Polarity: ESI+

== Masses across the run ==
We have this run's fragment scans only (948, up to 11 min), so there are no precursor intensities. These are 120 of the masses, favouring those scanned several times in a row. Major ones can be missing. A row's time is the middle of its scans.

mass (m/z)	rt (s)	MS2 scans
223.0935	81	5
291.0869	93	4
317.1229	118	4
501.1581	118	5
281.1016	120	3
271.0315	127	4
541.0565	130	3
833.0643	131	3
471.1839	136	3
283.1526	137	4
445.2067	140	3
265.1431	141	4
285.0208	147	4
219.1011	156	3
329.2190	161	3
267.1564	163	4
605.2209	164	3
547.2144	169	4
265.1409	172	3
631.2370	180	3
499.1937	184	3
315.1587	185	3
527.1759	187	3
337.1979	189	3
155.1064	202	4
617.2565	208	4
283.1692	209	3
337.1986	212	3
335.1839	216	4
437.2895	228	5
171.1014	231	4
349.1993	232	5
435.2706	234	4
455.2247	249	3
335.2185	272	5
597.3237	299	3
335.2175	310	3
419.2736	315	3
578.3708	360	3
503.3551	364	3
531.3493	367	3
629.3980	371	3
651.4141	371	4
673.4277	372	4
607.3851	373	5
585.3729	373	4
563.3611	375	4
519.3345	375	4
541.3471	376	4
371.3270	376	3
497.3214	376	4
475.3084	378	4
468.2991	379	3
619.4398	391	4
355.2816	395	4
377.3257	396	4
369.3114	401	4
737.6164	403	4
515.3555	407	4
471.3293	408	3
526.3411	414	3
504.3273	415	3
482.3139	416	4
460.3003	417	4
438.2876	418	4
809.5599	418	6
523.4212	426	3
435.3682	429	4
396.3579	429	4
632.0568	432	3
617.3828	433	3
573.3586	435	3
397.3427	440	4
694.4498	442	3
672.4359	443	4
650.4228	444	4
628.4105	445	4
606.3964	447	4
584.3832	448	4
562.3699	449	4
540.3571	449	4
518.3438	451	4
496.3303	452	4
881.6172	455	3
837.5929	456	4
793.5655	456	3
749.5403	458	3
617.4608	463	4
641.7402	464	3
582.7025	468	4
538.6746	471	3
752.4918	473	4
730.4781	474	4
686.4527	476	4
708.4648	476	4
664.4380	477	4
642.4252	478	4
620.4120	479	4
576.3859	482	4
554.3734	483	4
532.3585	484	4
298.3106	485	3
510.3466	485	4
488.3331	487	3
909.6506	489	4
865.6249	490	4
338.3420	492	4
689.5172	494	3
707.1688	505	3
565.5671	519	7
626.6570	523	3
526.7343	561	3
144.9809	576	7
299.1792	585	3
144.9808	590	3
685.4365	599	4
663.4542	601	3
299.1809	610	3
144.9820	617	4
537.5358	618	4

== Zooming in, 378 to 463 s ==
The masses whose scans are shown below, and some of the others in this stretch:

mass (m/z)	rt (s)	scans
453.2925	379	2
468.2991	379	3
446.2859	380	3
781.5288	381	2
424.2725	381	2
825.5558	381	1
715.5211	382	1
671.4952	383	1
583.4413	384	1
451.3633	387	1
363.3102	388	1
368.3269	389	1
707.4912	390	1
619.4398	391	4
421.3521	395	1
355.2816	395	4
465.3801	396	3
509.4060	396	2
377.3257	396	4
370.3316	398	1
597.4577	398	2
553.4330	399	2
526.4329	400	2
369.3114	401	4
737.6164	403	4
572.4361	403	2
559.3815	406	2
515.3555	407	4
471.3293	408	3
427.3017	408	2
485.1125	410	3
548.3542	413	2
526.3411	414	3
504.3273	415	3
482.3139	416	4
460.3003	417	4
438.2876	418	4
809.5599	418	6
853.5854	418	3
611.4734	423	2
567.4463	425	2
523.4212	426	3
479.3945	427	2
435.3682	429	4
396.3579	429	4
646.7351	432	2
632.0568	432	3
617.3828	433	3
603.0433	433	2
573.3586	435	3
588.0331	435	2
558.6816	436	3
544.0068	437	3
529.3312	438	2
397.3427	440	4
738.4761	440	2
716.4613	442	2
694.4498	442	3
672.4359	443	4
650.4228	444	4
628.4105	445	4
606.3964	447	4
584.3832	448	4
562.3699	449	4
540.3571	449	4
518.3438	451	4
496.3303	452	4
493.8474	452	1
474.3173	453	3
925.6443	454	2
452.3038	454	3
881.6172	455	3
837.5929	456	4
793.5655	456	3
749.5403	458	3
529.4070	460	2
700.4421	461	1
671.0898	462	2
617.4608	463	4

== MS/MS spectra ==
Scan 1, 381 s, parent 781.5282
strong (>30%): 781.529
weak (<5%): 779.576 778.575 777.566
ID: Tentative composition C38H78NaO14+. This ion alone may not settle the call.

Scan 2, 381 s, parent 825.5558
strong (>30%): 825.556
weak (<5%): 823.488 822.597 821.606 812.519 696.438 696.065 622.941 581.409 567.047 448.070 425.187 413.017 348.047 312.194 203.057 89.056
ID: Tentative composition C40H82NaO15+. This ion alone may not settle the call.

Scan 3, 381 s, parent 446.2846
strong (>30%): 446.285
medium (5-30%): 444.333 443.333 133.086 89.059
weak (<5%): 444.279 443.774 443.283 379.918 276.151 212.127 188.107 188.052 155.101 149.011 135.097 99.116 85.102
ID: Fragments with one fitting formula: 133.086 C6H13O3+, 99.116 C7H15+. Often a marker: 133.086 (polyethylene glycol unit); isomers are possible. No formula scored well. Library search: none.

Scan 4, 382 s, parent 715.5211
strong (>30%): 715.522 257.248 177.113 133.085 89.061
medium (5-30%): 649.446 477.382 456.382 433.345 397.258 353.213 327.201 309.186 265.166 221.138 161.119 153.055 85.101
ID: Tentative composition C36H75O13+. A better scan would help confirm this.

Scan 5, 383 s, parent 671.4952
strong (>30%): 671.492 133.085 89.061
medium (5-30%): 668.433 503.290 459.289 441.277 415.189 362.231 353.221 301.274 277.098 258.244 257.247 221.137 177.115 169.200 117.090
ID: Ion C34H71O12+, likely [M+H]+ of C34H70O12; structure open.

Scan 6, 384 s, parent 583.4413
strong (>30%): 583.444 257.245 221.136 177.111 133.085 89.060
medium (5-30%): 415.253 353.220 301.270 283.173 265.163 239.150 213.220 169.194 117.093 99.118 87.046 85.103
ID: Tentatively Polidocanol, CCCCCCCCCCCCOCCOCCOCCOCCOCCOCCOCCOCCOCCO or a related isomer (C30H62O10, [M+H]+). Confidence 0.57. Class: Organooxygen compounds.
Annotated peaks: 89.060 C4H9O2+; 133.085 C6H13O3+; 169.194 C12H25+; 177.111 C8H17O4+; 213.220 C14H29O+; 415.253 C18H39O10+ (C12H24 lost); 583.444 C30H63O10+ (precursor)

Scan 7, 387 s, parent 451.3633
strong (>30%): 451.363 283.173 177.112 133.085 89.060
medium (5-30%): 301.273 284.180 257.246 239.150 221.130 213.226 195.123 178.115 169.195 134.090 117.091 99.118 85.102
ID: Tentatively Hexaethylene glycol monododecyl ether, CCCCCCCCCCCCOCCOCCOCCOCCOCCOCCO or a related isomer (C24H50O7, [M+H]+). Confidence 0.53. Class: Organooxygen compounds.
Annotated peaks: 117.091 C6H13O2+; 169.195 C12H25+; 195.123 C8H19O5+; 257.246 C16H33O2+ (C8H18O5 lost); 301.273 C18H37O3+ (C6H14O4 lost); 451.363 C24H51O7+ (precursor)

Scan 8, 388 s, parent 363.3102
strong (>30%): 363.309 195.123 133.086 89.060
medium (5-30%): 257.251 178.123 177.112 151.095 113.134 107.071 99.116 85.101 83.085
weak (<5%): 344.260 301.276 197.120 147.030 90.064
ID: Tentatively 3,6,9,12-Tetraoxatetracosan-1-ol, CCCCCCCCCCCCOCCOCCOCCOCCO or a related isomer (C20H42O5, [M+H]+). Confidence 0.57.
Annotated peaks: 83.085 C6H11+; 85.101 C6H13+; 99.116 C7H15+; 195.123 C8H19O5+ (C12H24 lost); 363.309 C20H43O5+ (precursor)
Candidates for C20H42O5 [M+H]+, with the chance of each: 3,6,9,12-Tetraoxatetracosan-1-ol, CCCCCCCCCCCCOCCOCCOCCOCCO: 0.40; not listed: 0.60

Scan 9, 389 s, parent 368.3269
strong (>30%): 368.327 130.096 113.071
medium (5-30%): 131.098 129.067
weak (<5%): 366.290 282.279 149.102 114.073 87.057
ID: Tentative composition C21H42N3O2+. This ion alone may not settle the call. Confidence 0.57.
Annotated peaks: 113.071 C5H9N2O+; 130.096 C5H12N3O+; 282.279 C18H36NO+ (C3H6N2O lost); 368.327 C21H42N3O2+ (precursor)

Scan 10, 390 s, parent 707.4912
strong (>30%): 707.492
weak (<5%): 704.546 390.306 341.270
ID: Tentative composition C46H69NaO2P+. A better scan would help confirm this.

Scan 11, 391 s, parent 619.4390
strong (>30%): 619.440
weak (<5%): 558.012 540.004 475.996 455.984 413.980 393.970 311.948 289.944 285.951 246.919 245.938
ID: Composition C31H64NaO10+; not identified further. This ion alone may not settle the call.

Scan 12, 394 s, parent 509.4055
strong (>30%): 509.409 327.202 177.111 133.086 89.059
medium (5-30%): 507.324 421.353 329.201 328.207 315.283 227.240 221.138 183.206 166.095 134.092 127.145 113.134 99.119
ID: Candidate ion formulas, none certain: C27H57O8+, score 0.55. The first would be C27H56O8 as [M+H]+. If C27H57O8+: peaks explained: 421.353 C23H49O6+, 327.202 C14H31O8+. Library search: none.

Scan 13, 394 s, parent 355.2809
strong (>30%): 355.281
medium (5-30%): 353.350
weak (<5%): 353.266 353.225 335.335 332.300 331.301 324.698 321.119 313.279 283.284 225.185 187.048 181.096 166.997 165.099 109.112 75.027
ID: Tentative composition C19H40NaO4+. This ion alone may not settle the call.

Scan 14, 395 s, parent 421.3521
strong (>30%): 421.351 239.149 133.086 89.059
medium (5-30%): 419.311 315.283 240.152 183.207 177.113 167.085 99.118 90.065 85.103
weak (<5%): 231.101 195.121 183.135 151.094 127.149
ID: Ion C23H49O6+, likely [M+H]+ of C23H48O6; structure open. A better scan would help confirm this. Confidence 0.78.
Annotated peaks: 127.149 C9H19+; 239.149 C10H23O6+ (C13H26 lost); 421.351 C23H49O6+ (precursor)
Candidates for C23H48O6 [M+H]+, with the chance of each: 2-[2-[2-[2-(2-tridecoxyethoxy)ethoxy]ethoxy]ethoxy]ethanol, CCCCCCCCCCCCCOCCOCCOCCOCCOCCO: 0.34; CCCCCCCOCCOCCOCCOCCOCCOCCCCCC: 0.03; CCCCCCCCOCCOCCOCCOCCOCCOCCCCC: 0.03; CCCCCCCCC(CCCC)OCCOCCOCCOCCOCCO: 0.03; not listed: 0.57

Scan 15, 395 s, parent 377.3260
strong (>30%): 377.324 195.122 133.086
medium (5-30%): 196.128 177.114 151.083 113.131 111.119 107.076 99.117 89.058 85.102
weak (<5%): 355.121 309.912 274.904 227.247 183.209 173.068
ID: Ion C21H45O5+, likely [M+H]+ of C21H44O5; structure open. A better scan would help confirm this. Confidence 0.76.
Annotated peaks: 99.117 C7H15+; 195.122 C8H19O5+ (C13H26 lost); 377.324 C21H45O5+ (precursor)
Candidates for C21H44O5 [M+H]+, with the chance of each: 2-[2-[2-(2-tridecoxyethoxy)ethoxy]ethoxy]ethanol, CCCCCCCCCCCCCOCCOCCOCCOCCO: 0.28; 1-[2-[2-[2-(2-pentoxyethoxy)ethoxy]ethoxy]ethoxy]octane, CCCCCCCCOCCOCCOCCOCCOCCCCC: 0.03; 1-[2-[2-[2-(2-hexoxyethoxy)ethoxy]ethoxy]ethoxy]heptane, CCCCCCCOCCOCCOCCOCCOCCCCCC: 0.03; not listed: 0.66

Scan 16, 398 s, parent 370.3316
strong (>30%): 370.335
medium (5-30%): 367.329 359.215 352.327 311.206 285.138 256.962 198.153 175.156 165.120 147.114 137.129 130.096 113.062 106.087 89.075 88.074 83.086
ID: Fragments with one fitting formula: 83.086 C6H11+. No formula scored well. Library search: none.

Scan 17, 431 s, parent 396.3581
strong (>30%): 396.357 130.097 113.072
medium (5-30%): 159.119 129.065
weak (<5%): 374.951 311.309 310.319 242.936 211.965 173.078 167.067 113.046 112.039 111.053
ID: Tentative composition C23H46N3O2+. A better scan would help confirm this. Confidence 0.79.
Annotated peaks: 112.039 C5H6NO2+; 113.072 C5H9N2O+; 129.065 C5H9N2O2+; 130.097 C5H12N3O+; 396.357 C23H46N3O2+ (precursor)

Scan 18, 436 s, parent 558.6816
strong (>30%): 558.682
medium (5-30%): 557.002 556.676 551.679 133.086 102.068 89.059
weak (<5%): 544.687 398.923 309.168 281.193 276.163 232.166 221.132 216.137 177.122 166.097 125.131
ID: Fragments with one fitting formula: 166.097 C8H12N3O+, 133.086 C6H13O3+, 89.059 C4H9O2+. Often a marker: 133.086 (polyethylene glycol unit), 89.059 (polyethylene glycol unit); isomers are possible. No formula scored well. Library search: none.

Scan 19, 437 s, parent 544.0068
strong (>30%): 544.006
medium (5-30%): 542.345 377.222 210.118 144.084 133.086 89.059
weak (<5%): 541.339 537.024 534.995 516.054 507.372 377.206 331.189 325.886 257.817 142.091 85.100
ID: Fragments with one fitting formula: 133.086 C6H13O3+, 89.059 C4H9O2+. Often a marker: 133.086 (polyethylene glycol unit), 89.059 (polyethylene glycol unit); isomers are possible. No formula scored well. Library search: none.

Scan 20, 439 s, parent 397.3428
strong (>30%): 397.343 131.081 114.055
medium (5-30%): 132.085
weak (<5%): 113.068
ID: Ion C23H45N2O3+, likely [M+H]+ of C23H44N2O3; structure open. Confidence 0.79.
Annotated peaks: 114.055 C5H8NO2+; 131.081 C5H11N2O2+; 397.343 C23H45N2O3+ (precursor)
Candidates for C23H44N2O3 [M+H]+, with the chance of each: CCCCCCCCCCCCCCCCCC(=O)NCCN1CCOC1=O (in silico): 0.16; not listed: 0.84

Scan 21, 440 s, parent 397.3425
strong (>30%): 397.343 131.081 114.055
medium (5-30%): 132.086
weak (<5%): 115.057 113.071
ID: Ion C23H45N2O3+, likely [M+H]+ of C23H44N2O3; structure open. Confidence 0.79.
Annotated peaks: 113.071 C5H9N2O+; 114.055 C5H8NO2+; 131.081 C5H11N2O2+; 397.343 C23H45N2O3+ (precursor)
Candidates for C23H44N2O3 [M+H]+, with the chance of each: CCCCCCCCCCCCCCCCCC(=O)NCCN1CCOC1=O (in silico): 0.16; not listed: 0.84

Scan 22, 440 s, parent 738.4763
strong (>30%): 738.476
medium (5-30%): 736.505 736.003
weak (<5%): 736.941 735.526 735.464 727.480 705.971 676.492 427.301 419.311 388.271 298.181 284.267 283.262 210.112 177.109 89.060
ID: Fragments with one fitting formula: 89.060 C4H9O2+. Often a marker: 89.060 (polyethylene glycol unit); isomers are possible. No formula scored well. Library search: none.

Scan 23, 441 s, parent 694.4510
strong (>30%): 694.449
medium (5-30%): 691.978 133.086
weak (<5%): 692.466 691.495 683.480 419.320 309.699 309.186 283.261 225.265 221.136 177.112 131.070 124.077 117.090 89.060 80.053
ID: Fragments with one fitting formula: 133.086 C6H13O3+, 131.070 C6H11O3+, 89.060 C4H9O2+. Often a marker: 133.086 (polyethylene glycol unit), 89.060 (polyethylene glycol unit); isomers are possible. No formula scored well. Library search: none.

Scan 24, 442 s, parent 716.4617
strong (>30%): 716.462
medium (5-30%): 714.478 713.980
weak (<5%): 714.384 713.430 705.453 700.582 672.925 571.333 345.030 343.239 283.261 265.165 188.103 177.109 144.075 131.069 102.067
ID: Tentative composition C34H70NO12S+. A better scan would help confirm this.

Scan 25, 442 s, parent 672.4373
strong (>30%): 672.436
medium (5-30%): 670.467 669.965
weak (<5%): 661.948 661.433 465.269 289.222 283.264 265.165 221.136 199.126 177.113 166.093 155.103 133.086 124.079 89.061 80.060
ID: Fragments with one fitting formula: 133.086 C6H13O3+. Often a marker: 133.086 (polyethylene glycol unit); isomers are possible. No formula scored well. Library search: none.

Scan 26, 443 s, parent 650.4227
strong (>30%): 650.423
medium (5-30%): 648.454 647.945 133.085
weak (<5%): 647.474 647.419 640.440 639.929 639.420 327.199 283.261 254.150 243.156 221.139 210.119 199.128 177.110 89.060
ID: Fragments with one fitting formula: 89.060 C4H9O2+. Often a marker: 89.060 (polyethylene glycol unit); isomers are possible. No formula scored well. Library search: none.

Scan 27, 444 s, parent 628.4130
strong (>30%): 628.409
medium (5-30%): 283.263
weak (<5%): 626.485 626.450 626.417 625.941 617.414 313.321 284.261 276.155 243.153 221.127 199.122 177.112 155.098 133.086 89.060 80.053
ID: Fragments with one fitting formula: 133.086 C6H13O3+, 89.060 C4H9O2+. Often a marker: 133.086 (polyethylene glycol unit), 89.060 (polyethylene glycol unit); isomers are possible. No formula scored well. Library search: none.

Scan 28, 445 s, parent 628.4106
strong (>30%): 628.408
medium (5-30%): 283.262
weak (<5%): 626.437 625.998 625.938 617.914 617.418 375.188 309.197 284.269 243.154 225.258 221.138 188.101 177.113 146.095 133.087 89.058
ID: Tentative composition C30H62NO10S+. A better scan would help confirm this.

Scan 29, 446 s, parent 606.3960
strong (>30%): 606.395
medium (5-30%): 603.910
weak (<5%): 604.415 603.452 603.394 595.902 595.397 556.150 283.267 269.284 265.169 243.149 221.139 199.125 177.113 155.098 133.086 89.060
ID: Fragments with one fitting formula: 133.086 C6H13O3+, 89.060 C4H9O2+. Often a marker: 133.086 (polyethylene glycol unit), 89.060 (polyethylene glycol unit); isomers are possible. No formula scored well. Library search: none.

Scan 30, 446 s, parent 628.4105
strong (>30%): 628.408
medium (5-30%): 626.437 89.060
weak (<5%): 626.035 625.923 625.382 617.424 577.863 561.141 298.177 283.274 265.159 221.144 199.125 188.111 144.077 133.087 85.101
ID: Tentative composition C30H62NO10S+. A better scan would help confirm this.

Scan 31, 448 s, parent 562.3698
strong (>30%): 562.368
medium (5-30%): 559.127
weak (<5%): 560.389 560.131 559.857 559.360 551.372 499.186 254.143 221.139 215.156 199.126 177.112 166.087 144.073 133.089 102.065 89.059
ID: Fragments with one fitting formula: 102.065 C3H8N3O+, 89.059 C4H9O2+. Often a marker: 89.059 (polyethylene glycol unit); isomers are possible. No formula scored well. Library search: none.

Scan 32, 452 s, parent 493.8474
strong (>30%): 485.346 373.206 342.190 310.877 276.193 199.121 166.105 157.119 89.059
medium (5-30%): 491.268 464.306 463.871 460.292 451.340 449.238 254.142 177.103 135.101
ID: Fragments with one fitting formula: 135.101 C6H15O3+, 89.059 C4H9O2+. Often a marker: 89.059 (polyethylene glycol unit); isomers are possible. No formula scored well. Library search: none.

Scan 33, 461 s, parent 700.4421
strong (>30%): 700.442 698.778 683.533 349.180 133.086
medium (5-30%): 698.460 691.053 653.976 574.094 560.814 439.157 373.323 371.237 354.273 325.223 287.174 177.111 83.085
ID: Fragments with one fitting formula: 133.086 C6H13O3+, 83.085 C6H11+. Often a marker: 133.086 (polyethylene glycol unit); isomers are possible. No formula scored well. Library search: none.

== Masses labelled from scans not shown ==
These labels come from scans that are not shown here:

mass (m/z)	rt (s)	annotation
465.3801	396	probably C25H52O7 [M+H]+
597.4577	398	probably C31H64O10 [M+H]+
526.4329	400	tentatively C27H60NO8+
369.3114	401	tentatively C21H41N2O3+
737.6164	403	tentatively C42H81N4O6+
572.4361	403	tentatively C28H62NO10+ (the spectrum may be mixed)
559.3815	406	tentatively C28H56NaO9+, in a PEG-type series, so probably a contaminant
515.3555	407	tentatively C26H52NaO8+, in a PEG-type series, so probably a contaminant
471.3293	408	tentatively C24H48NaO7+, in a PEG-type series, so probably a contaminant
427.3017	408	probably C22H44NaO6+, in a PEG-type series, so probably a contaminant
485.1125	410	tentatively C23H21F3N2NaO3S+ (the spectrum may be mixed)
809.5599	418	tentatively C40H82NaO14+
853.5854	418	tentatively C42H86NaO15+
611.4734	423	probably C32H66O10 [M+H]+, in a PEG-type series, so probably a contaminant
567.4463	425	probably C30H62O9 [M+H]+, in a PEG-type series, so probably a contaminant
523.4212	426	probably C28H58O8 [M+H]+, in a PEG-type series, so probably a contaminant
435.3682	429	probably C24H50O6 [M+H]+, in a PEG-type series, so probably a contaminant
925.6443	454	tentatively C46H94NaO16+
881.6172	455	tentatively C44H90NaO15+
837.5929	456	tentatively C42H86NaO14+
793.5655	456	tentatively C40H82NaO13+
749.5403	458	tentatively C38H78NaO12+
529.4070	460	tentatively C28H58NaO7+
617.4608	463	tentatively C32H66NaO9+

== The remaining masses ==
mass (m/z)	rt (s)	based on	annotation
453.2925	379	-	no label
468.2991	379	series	probably an ethoxylated polymer, in a series with steps of C2H4O
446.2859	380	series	probably an ethoxylated polymer, in a series with steps of C2H4O
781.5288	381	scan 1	tentatively C38H78NaO14+
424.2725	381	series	probably an ethoxylated polymer, in a series with steps of C2H4O
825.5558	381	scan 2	tentatively C40H82NaO15+
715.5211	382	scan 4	tentatively C36H75O13+
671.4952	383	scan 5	probably C34H70O12 [M+H]+
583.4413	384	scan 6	tentatively Polidocanol or an isomer, C30H62O10 [M+H]+, usually a lab contaminant
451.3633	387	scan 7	tentatively Hexaethylene glycol monododecyl ether or an isomer, C24H50O7 [M+H]+, usually a lab contaminant
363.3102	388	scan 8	tentatively 3,6,9,12-Tetraoxatetracosan-1-ol or an isomer, C20H42O5 [M+H]+, usually a lab contaminant
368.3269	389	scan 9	tentatively C21H42N3O2+
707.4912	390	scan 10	tentatively C46H69NaO2P+
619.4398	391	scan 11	probably C31H64NaO10+
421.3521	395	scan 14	probably C23H48O6 [M+H]+
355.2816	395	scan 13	tentatively C19H40NaO4+
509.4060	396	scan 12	no label
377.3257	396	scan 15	probably C21H44O5 [M+H]+
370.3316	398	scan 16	no label
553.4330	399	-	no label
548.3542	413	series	probably an ethoxylated polymer, in a series with steps of C2H4O
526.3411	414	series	probably an ethoxylated polymer, in a series with steps of C2H4O
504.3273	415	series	probably an ethoxylated polymer, in a series with steps of C2H4O
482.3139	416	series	probably an ethoxylated polymer, in a series with steps of C2H4O
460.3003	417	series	probably an ethoxylated polymer, in a series with steps of C2H4O
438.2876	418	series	probably an ethoxylated polymer, in a series with steps of C2H4O
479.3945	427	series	probably an ethoxylated polymer, in a series with steps of C2H4O
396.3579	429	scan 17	tentatively C23H46N3O2+
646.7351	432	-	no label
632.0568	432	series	probably an ethoxylated polymer, in a series with steps of C2H4O
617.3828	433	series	probably an ethoxylated polymer, in a series with steps of C2H4O
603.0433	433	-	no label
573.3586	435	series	probably an ethoxylated polymer, in a series with steps of C2H4O
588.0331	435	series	probably an ethoxylated polymer, in a series with steps of C2H4O
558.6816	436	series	probably an ethoxylated polymer, in a series with steps of C2H4O
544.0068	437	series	probably an ethoxylated polymer, in a series with steps of C2H4O
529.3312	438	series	probably an ethoxylated polymer, in a series with steps of C2H4O
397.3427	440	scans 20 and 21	probably C23H44N2O3 [M+H]+
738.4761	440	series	probably an ethoxylated polymer, in a series with steps of C2H4O
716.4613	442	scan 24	tentatively C34H70NO12S+, in a PEG-type series, so probably a contaminant
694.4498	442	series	probably an ethoxylated polymer, in a series with steps of C2H4O
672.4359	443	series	probably an ethoxylated polymer, in a series with steps of C2H4O
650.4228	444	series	probably an ethoxylated polymer, in a series with steps of C2H4O
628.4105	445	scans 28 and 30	tentatively C30H62NO10S+, in a PEG-type series, so probably a contaminant
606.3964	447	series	probably an ethoxylated polymer, in a series with steps of C2H4O
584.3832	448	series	probably an ethoxylated polymer, in a series with steps of C2H4O
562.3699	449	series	probably an ethoxylated polymer, in a series with steps of C2H4O
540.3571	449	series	probably an ethoxylated polymer, in a series with steps of C2H4O
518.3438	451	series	probably an ethoxylated polymer, in a series with steps of C2H4O
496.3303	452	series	probably an ethoxylated polymer, in a series with steps of C2H4O
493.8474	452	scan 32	no label
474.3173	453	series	probably an ethoxylated polymer, in a series with steps of C2H4O
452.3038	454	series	probably an ethoxylated polymer, in a series with steps of C2H4O
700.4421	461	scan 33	no label
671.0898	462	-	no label